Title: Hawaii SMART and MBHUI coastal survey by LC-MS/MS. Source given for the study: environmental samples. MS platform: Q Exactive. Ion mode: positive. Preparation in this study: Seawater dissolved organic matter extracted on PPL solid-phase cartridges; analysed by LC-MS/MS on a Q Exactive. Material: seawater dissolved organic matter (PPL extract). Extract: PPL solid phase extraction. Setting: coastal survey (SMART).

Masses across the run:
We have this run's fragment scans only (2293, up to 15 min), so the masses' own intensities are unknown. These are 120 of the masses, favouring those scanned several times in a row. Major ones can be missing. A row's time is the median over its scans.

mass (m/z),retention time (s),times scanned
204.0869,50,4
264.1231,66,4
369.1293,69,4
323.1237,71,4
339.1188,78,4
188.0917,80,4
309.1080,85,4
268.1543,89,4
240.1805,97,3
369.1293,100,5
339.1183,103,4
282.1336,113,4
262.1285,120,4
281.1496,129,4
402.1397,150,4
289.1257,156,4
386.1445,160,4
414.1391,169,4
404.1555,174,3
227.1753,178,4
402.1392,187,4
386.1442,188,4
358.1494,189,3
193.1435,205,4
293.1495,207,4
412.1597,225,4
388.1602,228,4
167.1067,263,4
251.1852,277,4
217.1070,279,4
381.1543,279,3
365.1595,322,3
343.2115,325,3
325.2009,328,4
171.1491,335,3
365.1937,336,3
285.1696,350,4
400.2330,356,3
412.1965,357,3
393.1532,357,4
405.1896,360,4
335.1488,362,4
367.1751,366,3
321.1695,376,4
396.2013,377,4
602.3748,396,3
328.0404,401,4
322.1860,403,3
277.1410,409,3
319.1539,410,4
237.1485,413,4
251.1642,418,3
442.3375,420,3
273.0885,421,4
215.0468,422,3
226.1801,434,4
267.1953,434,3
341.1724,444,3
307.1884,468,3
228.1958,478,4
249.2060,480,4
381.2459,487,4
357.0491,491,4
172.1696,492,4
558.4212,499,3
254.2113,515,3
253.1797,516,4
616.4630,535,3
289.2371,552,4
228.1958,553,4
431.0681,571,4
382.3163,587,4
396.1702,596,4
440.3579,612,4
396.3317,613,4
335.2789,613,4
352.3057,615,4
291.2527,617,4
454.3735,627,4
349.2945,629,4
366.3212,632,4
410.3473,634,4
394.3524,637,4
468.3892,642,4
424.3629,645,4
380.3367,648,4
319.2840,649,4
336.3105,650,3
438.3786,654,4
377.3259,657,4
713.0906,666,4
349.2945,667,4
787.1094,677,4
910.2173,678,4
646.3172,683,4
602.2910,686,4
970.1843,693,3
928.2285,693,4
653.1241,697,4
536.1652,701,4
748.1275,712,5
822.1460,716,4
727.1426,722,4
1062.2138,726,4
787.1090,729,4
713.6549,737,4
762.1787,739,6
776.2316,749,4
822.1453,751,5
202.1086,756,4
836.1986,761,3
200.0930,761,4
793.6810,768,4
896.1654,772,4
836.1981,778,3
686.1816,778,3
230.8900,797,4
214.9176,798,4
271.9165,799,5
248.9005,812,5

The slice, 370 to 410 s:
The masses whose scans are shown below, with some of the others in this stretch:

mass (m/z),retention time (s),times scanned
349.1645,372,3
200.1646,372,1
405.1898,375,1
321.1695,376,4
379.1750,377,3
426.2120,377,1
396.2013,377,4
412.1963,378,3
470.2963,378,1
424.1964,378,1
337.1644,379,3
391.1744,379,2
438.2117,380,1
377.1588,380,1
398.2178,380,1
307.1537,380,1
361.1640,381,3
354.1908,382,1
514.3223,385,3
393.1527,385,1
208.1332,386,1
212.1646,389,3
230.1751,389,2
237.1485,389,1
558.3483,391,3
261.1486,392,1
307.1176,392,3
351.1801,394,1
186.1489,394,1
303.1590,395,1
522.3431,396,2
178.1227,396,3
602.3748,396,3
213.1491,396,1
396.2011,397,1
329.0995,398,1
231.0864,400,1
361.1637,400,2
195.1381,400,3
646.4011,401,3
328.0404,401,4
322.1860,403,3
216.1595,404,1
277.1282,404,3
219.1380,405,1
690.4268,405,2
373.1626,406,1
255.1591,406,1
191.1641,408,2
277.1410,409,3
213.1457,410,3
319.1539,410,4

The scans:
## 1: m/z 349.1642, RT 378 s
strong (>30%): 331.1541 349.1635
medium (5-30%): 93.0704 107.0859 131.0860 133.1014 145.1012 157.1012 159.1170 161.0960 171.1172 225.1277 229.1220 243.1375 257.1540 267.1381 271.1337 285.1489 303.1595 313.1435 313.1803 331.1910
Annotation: Composition C19H25O6+; not identified further.
Peaks:
- 349.1635 = precursor
- 331.1541 = C19H23O5+ (loss of H2O)
- 313.1435 = C19H21O4+ (loss of 2 H2O)
- 303.1595 = C18H23O4+ (loss of CH2O2)
- 285.1489 = C18H21O3+ (loss of CH2O2 + H2O)
- 271.1337 = C17H19O3+ (loss of C2H6O3)
- 267.1381 = C18H19O2+
- 257.1540 = C17H21O2+ (loss of C2H4O4)
- 225.1277 = C16H17O+ (loss of C3H8O5)
- 171.1172 = C13H15+ (loss of C6H10O6)
- 161.0960 = C11H13O+ (loss of C8H12O5)
- 159.1170 = C12H15+ (loss of C7H10O6)
- 157.1012 = C12H13+ (loss of C7H12O6)
- 145.1012 = C11H13+
- 133.1014 = C10H13+
- 131.0860 = C10H11+
- 107.0859 = C8H11+
- 93.0704 = C7H9+

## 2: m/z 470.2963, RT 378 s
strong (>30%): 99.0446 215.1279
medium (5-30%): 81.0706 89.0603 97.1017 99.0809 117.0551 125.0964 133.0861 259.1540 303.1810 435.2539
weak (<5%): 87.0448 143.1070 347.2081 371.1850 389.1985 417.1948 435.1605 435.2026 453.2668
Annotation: Ion C21H44NO10+, likely [M+NH4]+ of C21H40O10; structure open.
Peaks:
- 215.1279 = C11H19O4+
- 133.0861 = C6H13O3+
- 125.0964 = C8H13O+
- 117.0551 = C5H9O3+
- 99.0809 = C6H11O+
- 99.0446 = C5H7O2+
- 97.1017 = C7H13+
- 89.0603 = C4H9O2+
- 87.0448 = C4H7O2+
- 81.0706 = C6H9+

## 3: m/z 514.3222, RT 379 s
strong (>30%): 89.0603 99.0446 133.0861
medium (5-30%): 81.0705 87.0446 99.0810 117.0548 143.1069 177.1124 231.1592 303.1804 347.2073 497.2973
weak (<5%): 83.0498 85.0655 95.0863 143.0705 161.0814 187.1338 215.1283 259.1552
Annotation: Ion C23H48NO11+, likely [M+NH4]+ of C23H44O11; structure open.
Peaks:
- 497.2973 = C23H45O11+ (loss of NH3)
- 259.1552 = C13H23O5+
- 231.1592 = C12H23O4+
- 215.1283 = C11H19O4+
- 187.1338 = C10H19O3+
- 177.1124 = C8H17O4+
- 161.0814 = C7H13O4+
- 143.1069 = C8H15O2+
- 133.0861 = C6H13O3+
- 117.0548 = C5H9O3+
- 99.0810 = C6H11O+
- 99.0446 = C5H7O2+
- 89.0603 = C4H9O2+
- 87.0446 = C4H7O2+
- 81.0705 = C6H9+

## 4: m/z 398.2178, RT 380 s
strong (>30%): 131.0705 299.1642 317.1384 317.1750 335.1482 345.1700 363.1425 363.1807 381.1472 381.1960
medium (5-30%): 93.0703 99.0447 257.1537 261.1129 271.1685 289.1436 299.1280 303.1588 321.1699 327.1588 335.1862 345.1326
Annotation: Ion C20H32NO7+, likely [M+NH4]+ of C20H28O7; structure open.
Peaks:
- 363.1807 = C20H27O6+ (loss of H2O + NH3)
- 345.1700 = C20H25O5+ (loss of 2 H2O + NH3)
- 335.1862 = C19H27O5+ (loss of CH5NO2)
- 321.1699 = C18H25O5+ (loss of C2H7NO2)
- 317.1750 = C19H25O4+
- 317.1384 = C18H21O5+
- 299.1642 = C19H23O3+
- 299.1280 = C18H19O4+
- 289.1436 = C17H21O4+
- 257.1537 = C17H21O2+
- 131.0705 = C6H11O3+
- 99.0447 = C5H7O2+
- 93.0703 = C7H9+

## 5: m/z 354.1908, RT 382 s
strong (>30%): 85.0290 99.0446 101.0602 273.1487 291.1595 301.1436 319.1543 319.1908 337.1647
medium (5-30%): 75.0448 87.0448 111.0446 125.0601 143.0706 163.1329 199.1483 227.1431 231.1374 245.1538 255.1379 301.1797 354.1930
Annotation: Ion C18H28NO6+, likely [M+NH4]+ of C18H24O6; structure open.
Peaks:
- 354.1930 = precursor
- 337.1647 = C18H25O6+ (loss of NH3)
- 319.1543 = C18H23O5+ (loss of H2O + NH3)
- 301.1436 = C18H21O4+ (loss of 2 H2O + NH3)
- 291.1595 = C17H23O4+ (loss of CH5NO2)
- 273.1487 = C17H21O3+
- 255.1379 = C17H19O2+
- 245.1538 = C16H21O2+ (loss of C2H7NO4)
- 227.1431 = C16H19O+
- 199.1483 = C15H19+ (loss of C3H9NO6)
- 163.1329 = C8H19O3+ (loss of C10H9NO3)
- 143.0706 = C7H11O3+
- 125.0601 = C7H9O2+
- 111.0446 = C6H7O2+
- 101.0602 = C5H9O2+
- 99.0446 = C5H7O2+
- 87.0448 = C4H7O2+
- 85.0290 = C4H5O2+
- 75.0448 = C3H7O2+

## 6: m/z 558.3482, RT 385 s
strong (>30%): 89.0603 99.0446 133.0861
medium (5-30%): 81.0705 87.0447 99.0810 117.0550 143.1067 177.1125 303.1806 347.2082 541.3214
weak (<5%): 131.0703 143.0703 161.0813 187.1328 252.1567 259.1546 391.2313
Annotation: Ion C25H52NO12+, likely [M+NH4]+ of C25H48O12; structure open.
Peaks:
- 303.1806 = C15H27O6+
- 259.1546 = C13H23O5+
- 177.1125 = C8H17O4+
- 143.1067 = C8H15O2+
- 133.0861 = C6H13O3+
- 117.0550 = C5H9O3+
- 99.0810 = C6H11O+
- 99.0446 = C5H7O2+
- 89.0603 = C4H9O2+
- 87.0447 = C4H7O2+
- 81.0705 = C6H9+

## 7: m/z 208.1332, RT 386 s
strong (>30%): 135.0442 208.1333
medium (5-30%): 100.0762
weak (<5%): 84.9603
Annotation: Composition C12H18NO2+; not identified further.
Peaks:
- 208.1333 = precursor
- 135.0442 = C8H7O2+ (loss of C4H11N)
- 100.0762 = C5H10NO+ (loss of C7H8O)

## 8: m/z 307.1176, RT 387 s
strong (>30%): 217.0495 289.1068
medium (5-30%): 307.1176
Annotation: Ion C16H19O6+, likely [M+H]+ of C16H18O6; structure open.
Peaks:
- 307.1176 = precursor
- 217.0495 = C12H9O4+ (loss of C4H10O2)

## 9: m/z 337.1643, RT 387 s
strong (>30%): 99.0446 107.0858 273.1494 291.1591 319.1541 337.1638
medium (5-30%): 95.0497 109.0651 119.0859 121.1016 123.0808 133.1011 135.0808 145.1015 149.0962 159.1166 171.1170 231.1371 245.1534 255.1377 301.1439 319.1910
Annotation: Appears at about the same time as scan 5, and the two masses fit one molecule, C18H24O6, as [M+NH4]+ there and [M+H]+ here. The ion is then C18H25O6+.
Peaks:
- 337.1638 = precursor
- 319.1541 = C18H23O5+ (loss of H2O)
- 301.1439 = C18H21O4+ (loss of 2 H2O)
- 291.1591 = C17H23O4+ (loss of CH2O2)
- 273.1494 = C17H21O3+ (loss of CH2O2 + H2O)
- 255.1377 = C17H19O2+
- 245.1534 = C16H21O2+ (loss of C2H4O4)
- 171.1170 = C13H15+ (loss of C5H10O6)
- 159.1166 = C12H15+ (loss of C6H10O6)
- 149.0962 = C10H13O+ (loss of C8H12O5)
- 145.1015 = C11H13+ (loss of C7H12O6)
- 135.0808 = C9H11O+
- 133.1011 = C10H13+
- 123.0808 = C8H11O+
- 121.1016 = C9H13+
- 119.0859 = C9H11+
- 109.0651 = C7H9O+
- 107.0858 = C8H11+
- 99.0446 = C5H7O2+
- 95.0497 = C6H7O+

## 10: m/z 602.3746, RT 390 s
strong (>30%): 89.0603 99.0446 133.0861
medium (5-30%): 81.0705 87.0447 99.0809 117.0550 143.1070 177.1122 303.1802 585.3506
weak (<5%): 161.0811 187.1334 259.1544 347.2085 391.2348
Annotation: Ion C27H56NO13+, likely [M+NH4]+ of C27H52O13; structure open.
Peaks:
- 585.3506 = C27H53O13+ (loss of NH3)
- 303.1802 = C15H27O6+
- 177.1122 = C8H17O4+
- 143.1070 = C8H15O2+
- 133.0861 = C6H13O3+
- 117.0550 = C5H9O3+
- 99.0809 = C6H11O+
- 99.0446 = C5H7O2+
- 89.0603 = C4H9O2+
- 87.0447 = C4H7O2+
- 81.0705 = C6H9+

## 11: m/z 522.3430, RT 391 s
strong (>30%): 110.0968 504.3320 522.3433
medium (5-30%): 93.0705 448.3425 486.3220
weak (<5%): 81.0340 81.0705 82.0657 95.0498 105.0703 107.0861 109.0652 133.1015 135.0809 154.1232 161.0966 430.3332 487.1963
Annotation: Composition C29H48NO7+; not identified further.
Peaks:
- 522.3433 = precursor
- 504.3320 = C29H46NO6+ (loss of H2O)
- 486.3220 = C29H44NO5+ (loss of 2 H2O)
- 448.3425 = C27H46NO4+ (loss of C2H2O3)
- 430.3332 = C27H44NO3+ (loss of C2H4O4)
- 110.0968 = C7H12N+
- 109.0652 = C7H9O+
- 93.0705 = C7H9+
- 81.0705 = C6H9+

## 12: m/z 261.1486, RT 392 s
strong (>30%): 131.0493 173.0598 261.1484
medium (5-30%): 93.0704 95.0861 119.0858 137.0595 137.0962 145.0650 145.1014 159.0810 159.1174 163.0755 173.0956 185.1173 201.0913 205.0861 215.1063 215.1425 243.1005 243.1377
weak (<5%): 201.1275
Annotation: Composition C16H21O3+; not identified further.
Peaks:
- 261.1484 = precursor
- 243.1377 = C16H19O2+ (loss of H2O)
- 215.1063 = C14H15O2+ (loss of C2H6O)
- 205.0861 = C12H13O3+ (loss of C4H8)
- 201.1275 = C14H17O+ (loss of C2H4O2)
- 201.0913 = C13H13O2+ (loss of C3H8O)
- 185.1173 = C10H17O3+ (loss of C6H4)
- 173.0956 = C12H13O+ (loss of C4H8O2)
- 173.0598 = C11H9O2+ (loss of C5H12O)
- 163.0755 = C10H11O2+ (loss of C6H10O)
- 159.1174 = C12H15+ (loss of C4H6O3)
- 159.0810 = C11H11O+ (loss of C5H10O2)
- 145.1014 = C11H13+ (loss of C5H8O3)
- 145.0650 = C10H9O+ (loss of C6H12O2)
- 137.0962 = C9H13O+ (loss of C7H8O2)
- 137.0595 = C8H9O2+ (loss of C8H12O)
- 131.0493 = C9H7O+ (loss of C7H14O2)
- 119.0858 = C9H11+ (loss of C7H10O3)
- 95.0861 = C7H11+ (loss of C9H10O3)
- 93.0704 = C7H9+ (loss of C9H12O3)

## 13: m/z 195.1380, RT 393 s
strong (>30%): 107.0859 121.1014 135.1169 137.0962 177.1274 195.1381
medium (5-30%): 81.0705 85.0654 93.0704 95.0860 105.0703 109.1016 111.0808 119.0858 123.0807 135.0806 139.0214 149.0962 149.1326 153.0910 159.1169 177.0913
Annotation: Composition C12H19O2+; not identified further. Possibly formed in the source.
Peaks:
- 195.1381 = precursor
- 177.1274 = C12H17O+ (loss of H2O)
- 159.1169 = C12H15+ (loss of 2 H2O)
- 153.0910 = C9H13O2+ (loss of C3H6)
- 149.1326 = C11H17+ (loss of CH2O2)
- 149.0962 = C10H13O+ (loss of C2H6O)
- 137.0962 = C9H13O+ (loss of C3H6O)
- 135.1169 = C10H15+ (loss of C2H4O2)
- 135.0806 = C9H11O+ (loss of C3H8O)
- 123.0807 = C8H11O+ (loss of C4H8O)
- 121.1014 = C9H13+ (loss of C3H6O2)
- 119.0858 = C9H11+ (loss of C3H8O2)
- 111.0808 = C7H11O+ (loss of C5H8O)
- 109.1016 = C8H13+ (loss of C4H6O2)
- 107.0859 = C8H11+ (loss of C4H8O2)
- 105.0703 = C8H9+ (loss of C4H10O2)
- 95.0860 = C7H11+ (loss of C5H8O2)
- 93.0704 = C7H9+ (loss of C5H10O2)
- 85.0654 = C5H9O+ (loss of C7H10O)
- 81.0705 = C6H9+ (loss of C6H10O2)

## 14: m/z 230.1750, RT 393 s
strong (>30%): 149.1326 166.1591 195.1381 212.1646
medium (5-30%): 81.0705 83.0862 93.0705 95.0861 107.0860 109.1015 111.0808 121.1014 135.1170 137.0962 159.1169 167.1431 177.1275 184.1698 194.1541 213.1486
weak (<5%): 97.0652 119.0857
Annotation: Ion C12H24NO3+, likely [M+H]+ of C12H23NO3; structure open. Likely class: Fatty Acyls.
Peaks:
- 213.1486 = C12H21O3+ (loss of NH3)
- 212.1646 = C12H22NO2+ (loss of H2O)
- 195.1381 = C12H19O2+ (loss of H2O + NH3)
- 194.1541 = C12H20NO+ (loss of 2 H2O)
- 184.1698 = C11H22NO+ (loss of CH2O2)
- 177.1275 = C12H17O+ (loss of 2 H2O + NH3)
- 167.1431 = C11H19O+ (loss of CH5NO2)
- 166.1591 = C11H20N+ (loss of CH2O2 + H2O)
- 159.1169 = C12H15+
- 149.1326 = C11H17+
- 137.0962 = C9H13O+
- 135.1170 = C10H15+
- 121.1014 = C9H13+
- 111.0808 = C7H11O+ (loss of C5H13NO2)
- 109.1015 = C8H13+ (loss of C4H11NO3)
- 107.0860 = C8H11+
- 97.0652 = C6H9O+ (loss of C6H15NO2)
- 95.0861 = C7H11+ (loss of C5H13NO3)
- 93.0705 = C7H9+
- 83.0862 = C6H11+ (loss of C6H13NO3)
- 81.0705 = C6H9+ (loss of C6H15NO3)
Candidates for C12H23NO3 [M+H]+, with the chance of each:
- 12-amino-12-oxododecanoic acid, NC(=O)CCCCCCCCCCC(=O)O (in silico): 0.21
- something else: 0.79

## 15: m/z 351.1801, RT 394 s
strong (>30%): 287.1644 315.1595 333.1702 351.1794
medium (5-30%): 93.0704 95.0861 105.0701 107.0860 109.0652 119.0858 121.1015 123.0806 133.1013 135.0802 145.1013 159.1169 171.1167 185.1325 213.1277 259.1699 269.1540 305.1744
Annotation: Ion C19H27O6+, likely [M+H]+ of C19H26O6; structure open.
Peaks:
- 351.1794 = precursor
- 333.1702 = C19H25O5+ (loss of H2O)
- 315.1595 = C19H23O4+ (loss of 2 H2O)
- 287.1644 = C18H23O3+ (loss of CH2O2 + H2O)
- 269.1540 = C18H21O2+
- 259.1699 = C17H23O2+ (loss of C2H4O4)
- 213.1277 = C15H17O+ (loss of C4H10O5)
- 185.1325 = C14H17+ (loss of C5H10O6)
- 171.1167 = C13H15+ (loss of C6H12O6)
- 159.1169 = C12H15+ (loss of C7H12O6)
- 145.1013 = C11H13+
- 135.0802 = C9H11O+
- 133.1013 = C10H13+
- 123.0806 = C8H11O+
- 121.1015 = C9H13+
- 119.0858 = C9H11+
- 109.0652 = C7H9O+
- 107.0860 = C8H11+
- 105.0701 = C8H9+
- 95.0861 = C7H11+
- 93.0704 = C7H9+

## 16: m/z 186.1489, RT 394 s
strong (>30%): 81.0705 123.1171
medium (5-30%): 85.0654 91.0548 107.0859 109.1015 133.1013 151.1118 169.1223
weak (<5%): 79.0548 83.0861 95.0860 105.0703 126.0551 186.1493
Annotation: Composition C10H20NO2+; not identified further.
Peaks:
- 186.1493 = precursor
- 169.1223 = C10H17O2+ (loss of NH3)
- 151.1118 = C10H15O+ (loss of H2O + NH3)
- 133.1013 = C10H13+ (loss of 2 H2O + NH3)
- 123.1171 = C9H15+ (loss of CH5NO2)
- 109.1015 = C8H13+ (loss of C2H7NO2)
- 107.0859 = C8H11+
- 95.0860 = C7H11+ (loss of C3H9NO2)
- 91.0548 = C7H7+
- 85.0654 = C5H9O+ (loss of C5H11NO)
- 83.0861 = C6H11+ (loss of C4H9NO2)
- 81.0705 = C6H9+ (loss of C4H11NO2)
- 79.0548 = C6H7+

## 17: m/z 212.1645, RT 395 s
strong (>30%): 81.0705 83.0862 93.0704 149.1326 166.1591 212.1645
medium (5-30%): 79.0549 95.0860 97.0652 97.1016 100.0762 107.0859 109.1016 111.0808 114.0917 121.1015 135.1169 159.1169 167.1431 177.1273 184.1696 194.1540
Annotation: Elutes with scan 14, and together they fit one molecule, C12H23NO3, as [M+H]+ there and [M+H-H2O]+ here. So this ion is probably C12H22NO2+.
Peaks:
- 212.1645 = precursor
- 194.1540 = C12H20NO+ (loss of H2O)
- 184.1696 = C11H22NO+ (loss of CO)
- 177.1273 = C12H17O+ (loss of H2O + NH3)
- 167.1431 = C11H19O+ (loss of CH3NO)
- 166.1591 = C11H20N+ (loss of CH2O2)
- 159.1169 = C12H15+ (loss of 2 H2O + NH3)
- 149.1326 = C11H17+ (loss of CH5NO2)
- 135.1169 = C10H15+ (loss of C2H7NO2)
- 121.1015 = C9H13+ (loss of C3H9NO2)
- 114.0917 = C6H12NO+ (loss of C6H10O)
- 111.0808 = C7H11O+ (loss of C5H11NO)
- 109.1016 = C8H13+ (loss of C4H9NO2)
- 107.0859 = C8H11+ (loss of C4H11NO2)
- 100.0762 = C5H10NO+ (loss of C7H12O)
- 97.1016 = C7H13+ (loss of C5H9NO2)
- 97.0652 = C6H9O+ (loss of C6H13NO)
- 95.0860 = C7H11+ (loss of C5H11NO2)
- 93.0704 = C7H9+ (loss of C5H13NO2)
- 83.0862 = C6H11+ (loss of C6H11NO2)
- 81.0705 = C6H9+ (loss of C6H13NO2)
- 79.0549 = C6H7+ (loss of C6H15NO2)

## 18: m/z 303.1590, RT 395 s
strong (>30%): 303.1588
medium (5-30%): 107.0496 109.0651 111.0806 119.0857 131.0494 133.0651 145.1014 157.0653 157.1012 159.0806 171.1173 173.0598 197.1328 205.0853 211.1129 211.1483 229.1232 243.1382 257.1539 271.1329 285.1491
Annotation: Composition C18H23O4+; not identified further.
Peaks:
- 303.1588 = precursor
- 285.1491 = C18H21O3+ (loss of H2O)
- 271.1329 = C17H19O3+ (loss of CH4O)
- 257.1539 = C17H21O2+ (loss of CH2O2)
- 243.1382 = C16H19O2+ (loss of C2H4O2)
- 229.1232 = C15H17O2+ (loss of C3H6O2)
- 211.1483 = C16H19+ (loss of C2H4O4)
- 211.1129 = C15H15O+ (loss of C3H8O3)
- 197.1328 = C15H17+ (loss of C3H6O4)
- 173.0598 = C11H9O2+ (loss of C7H14O2)
- 171.1173 = C13H15+ (loss of C5H8O4)
- 159.0806 = C11H11O+ (loss of C7H12O3)
- 157.1012 = C12H13+ (loss of C6H10O4)
- 157.0653 = C11H9O+ (loss of C7H14O3)
- 145.1014 = C11H13+ (loss of C7H10O4)
- 133.0651 = C9H9O+ (loss of C9H14O3)
- 131.0494 = C9H7O+ (loss of C9H16O3)
- 119.0857 = C9H11+ (loss of C9H12O4)
- 111.0806 = C7H11O+ (loss of C11H12O3)
- 109.0651 = C7H9O+ (loss of C11H14O3)
- 107.0496 = C7H7O+ (loss of C11H16O3)

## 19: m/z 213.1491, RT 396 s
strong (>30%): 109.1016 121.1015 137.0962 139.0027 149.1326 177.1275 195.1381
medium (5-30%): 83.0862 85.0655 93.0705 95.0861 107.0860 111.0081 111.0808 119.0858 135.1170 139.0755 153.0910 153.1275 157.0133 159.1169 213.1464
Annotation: Ion C12H21O3+, likely [M+H]+ of C12H20O3; structure open.
Peaks:
- 195.1381 = C12H19O2+ (loss of H2O)
- 177.1275 = C12H17O+ (loss of 2 H2O)
- 159.1169 = C12H15+ (loss of 3 H2O)
- 153.1275 = C10H17O+ (loss of C2H4O2)
- 153.0910 = C9H13O2+ (loss of C3H8O)
- 149.1326 = C11H17+ (loss of CH2O2 + H2O)
- 139.0755 = C8H11O2+ (loss of C4H10O)
- 137.0962 = C9H13O+ (loss of C3H8O2)
- 135.1170 = C10H15+ (loss of C2H6O3)
- 121.1015 = C9H13+ (loss of C3H8O3)
- 119.0858 = C9H11+
- 111.0808 = C7H11O+ (loss of C5H10O2)
- 109.1016 = C8H13+ (loss of C4H8O3)
- 107.0860 = C8H11+ (loss of C4H10O3)
- 95.0861 = C7H11+ (loss of C5H10O3)
- 93.0705 = C7H9+ (loss of C5H12O3)
- 85.0655 = C5H9O+ (loss of C7H12O2)
- 83.0862 = C6H11+ (loss of C6H10O3)

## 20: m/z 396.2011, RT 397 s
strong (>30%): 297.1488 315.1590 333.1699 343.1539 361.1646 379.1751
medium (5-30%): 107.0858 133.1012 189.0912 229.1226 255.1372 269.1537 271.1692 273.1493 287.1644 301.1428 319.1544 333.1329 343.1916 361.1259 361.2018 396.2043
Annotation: Ion C20H30NO7+, likely [M+NH4]+ of C20H26O7; structure open.
Peaks:
- 396.2043 = precursor
- 379.1751 = C20H27O7+ (loss of NH3)
- 361.1646 = C20H25O6+ (loss of H2O + NH3)
- 343.1539 = C20H23O5+ (loss of 2 H2O + NH3)
- 333.1699 = C19H25O5+ (loss of CH5NO2)
- 319.1544 = C18H23O5+ (loss of C2H7NO2)
- 315.1590 = C19H23O4+
- 297.1488 = C19H21O3+
- 287.1644 = C18H23O3+ (loss of C2H7NO4)
- 273.1493 = C17H21O3+ (loss of C3H9NO4)
- 271.1692 = C18H23O2+ (loss of C2H7NO5)
- 269.1537 = C18H21O2+
- 229.1226 = C15H17O2+ (loss of C5H13NO5)
- 189.0912 = C12H13O2+
- 133.1012 = C10H13+
- 107.0858 = C8H11+

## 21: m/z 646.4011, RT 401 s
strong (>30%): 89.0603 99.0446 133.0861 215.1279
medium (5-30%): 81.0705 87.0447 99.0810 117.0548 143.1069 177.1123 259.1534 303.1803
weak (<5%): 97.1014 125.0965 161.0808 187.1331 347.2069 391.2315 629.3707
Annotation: Ion C29H60NO14+, likely [M+NH4]+ of C29H56O14; structure open.
Peaks:
- 347.2069 = C17H31O7+
- 303.1803 = C15H27O6+
- 215.1279 = C11H19O4+
- 187.1331 = C10H19O3+
- 177.1123 = C8H17O4+
- 143.1069 = C8H15O2+
- 133.0861 = C6H13O3+
- 117.0548 = C5H9O3+
- 99.0810 = C6H11O+
- 99.0446 = C5H7O2+
- 97.1014 = C7H13+
- 89.0603 = C4H9O2+
- 87.0447 = C4H7O2+
- 81.0705 = C6H9+
Candidates for C29H56O14 [M+NH4]+, with the chance of each:
- C#CCOCCOCCOCCOCCOCCOCCOCCOCCOCCOCCOCCOCCOCCO: 0.21
- something else: 0.79

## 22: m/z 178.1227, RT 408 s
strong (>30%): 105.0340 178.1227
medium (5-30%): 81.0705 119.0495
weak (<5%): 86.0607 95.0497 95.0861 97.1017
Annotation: Composition C11H16NO+; not identified further.
Peaks:
- 178.1227 = precursor
- 119.0495 = C8H7O+ (loss of C3H9N)
- 105.0340 = C7H5O+ (loss of C4H11N)
- 95.0861 = C7H11+ (loss of C4H5NO)
- 81.0705 = C6H9+ (loss of C5H7NO)

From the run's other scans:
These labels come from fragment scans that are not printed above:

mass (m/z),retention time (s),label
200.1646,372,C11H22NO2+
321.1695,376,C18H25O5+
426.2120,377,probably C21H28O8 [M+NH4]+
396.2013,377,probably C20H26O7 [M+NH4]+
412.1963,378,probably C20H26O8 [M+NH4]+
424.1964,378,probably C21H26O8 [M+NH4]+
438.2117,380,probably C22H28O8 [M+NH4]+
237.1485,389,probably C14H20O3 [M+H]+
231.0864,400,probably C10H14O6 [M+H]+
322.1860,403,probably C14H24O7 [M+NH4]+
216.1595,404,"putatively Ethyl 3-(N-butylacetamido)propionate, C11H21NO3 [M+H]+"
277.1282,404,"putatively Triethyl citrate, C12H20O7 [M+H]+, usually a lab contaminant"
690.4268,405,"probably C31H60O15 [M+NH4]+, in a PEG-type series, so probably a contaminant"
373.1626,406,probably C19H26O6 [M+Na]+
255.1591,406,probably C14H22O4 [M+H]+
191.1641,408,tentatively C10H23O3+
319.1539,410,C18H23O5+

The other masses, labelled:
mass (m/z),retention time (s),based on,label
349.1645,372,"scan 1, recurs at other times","C19H25O6+ (perhaps background, or a peak's tail)"
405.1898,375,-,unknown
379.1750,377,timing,probably [M+H]+ of the molecule that gives 396.2013 (C20H26O7)
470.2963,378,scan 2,"probably C21H40O10 [M+NH4]+, in a PEG-type series, so probably a contaminant"
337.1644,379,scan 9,probably C18H24O6 [M+H]+
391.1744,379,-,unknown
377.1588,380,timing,probably [M+H-H2O]+ of the molecule that gives 412.1963 (C20H26O8)
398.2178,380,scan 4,probably C20H28O7 [M+NH4]+
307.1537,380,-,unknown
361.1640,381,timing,probably [M+H-H2O]+ of the molecule that gives 396.2013 (C20H26O7)
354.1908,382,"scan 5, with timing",probably [M+NH4]+ of the molecule that gives 337.1644 (C18H24O6)
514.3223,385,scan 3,"probably C23H44O11 [M+NH4]+, in a PEG-type series, so probably a contaminant"
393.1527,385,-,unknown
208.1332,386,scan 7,C12H18NO2+
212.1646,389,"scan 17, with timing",probably [M+H-H2O]+ of the molecule that gives 230.1751 (C12H23NO3)
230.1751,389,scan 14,probably C12H23NO3 [M+H]+
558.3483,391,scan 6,"probably C25H48O12 [M+NH4]+, in a PEG-type series, so probably a contaminant"
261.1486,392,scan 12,C16H21O3+
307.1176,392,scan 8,probably C16H18O6 [M+H]+
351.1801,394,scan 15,probably C19H26O6 [M+H]+
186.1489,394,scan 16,C10H20NO2+
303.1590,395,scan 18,C18H23O4+
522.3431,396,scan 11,C29H48NO7+
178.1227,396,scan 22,C11H16NO+
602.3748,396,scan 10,"probably C27H52O13 [M+NH4]+, in a PEG-type series, so probably a contaminant"
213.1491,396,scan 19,probably C12H20O3 [M+H]+
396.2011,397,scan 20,probably C20H26O7 [M+NH4]+
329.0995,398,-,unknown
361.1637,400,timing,probably [M+H-H2O]+ of the molecule that gives 396.2011 (C20H26O7)
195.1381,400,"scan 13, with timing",probably [M+H-H2O]+ of the molecule that gives 213.1491 (C12H20O3)
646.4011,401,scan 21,"probably C29H56O14 [M+NH4]+, in a PEG-type series, so probably a contaminant"
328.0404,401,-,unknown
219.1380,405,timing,probably [M+H-2H2O]+ of the molecule that gives 255.1591 (C14H22O4)
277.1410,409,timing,probably [M+Na]+ of the molecule that gives 255.1591 (C14H22O4)
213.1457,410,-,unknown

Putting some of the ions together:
- At 377 s, 3 masses probably come from one molecule, C20H26O7: 396.2013 [M+NH4]+, 379.1750 [M+H]+ and 361.1640 [M+H-H2O]+.
- At 378 s, 2 masses probably come from one molecule, C20H26O8: 412.1963 [M+NH4]+ and 377.1588 [M+H-H2O]+.
- At 379 s, 2 masses probably come from one molecule, C18H24O6: 337.1644 [M+H]+ and 354.1908 [M+NH4]+.
- At 389 s, 2 masses probably come from one molecule, C12H23NO3: 230.1751 [M+H]+ and 212.1646 [M+H-H2O]+.
- At 396 s, 2 masses probably come from one molecule, C12H20O3: 213.1491 [M+H]+ and 195.1381 [M+H-H2O]+.
- At 397 s, 2 masses probably come from one molecule, C20H26O7: 396.2011 [M+NH4]+ and 361.1637 [M+H-H2O]+.
- At 406 s, 3 masses probably come from one molecule, C14H22O4: 255.1591 [M+H]+, 277.1410 [M+Na]+ and 219.1380 [M+H-2H2O]+.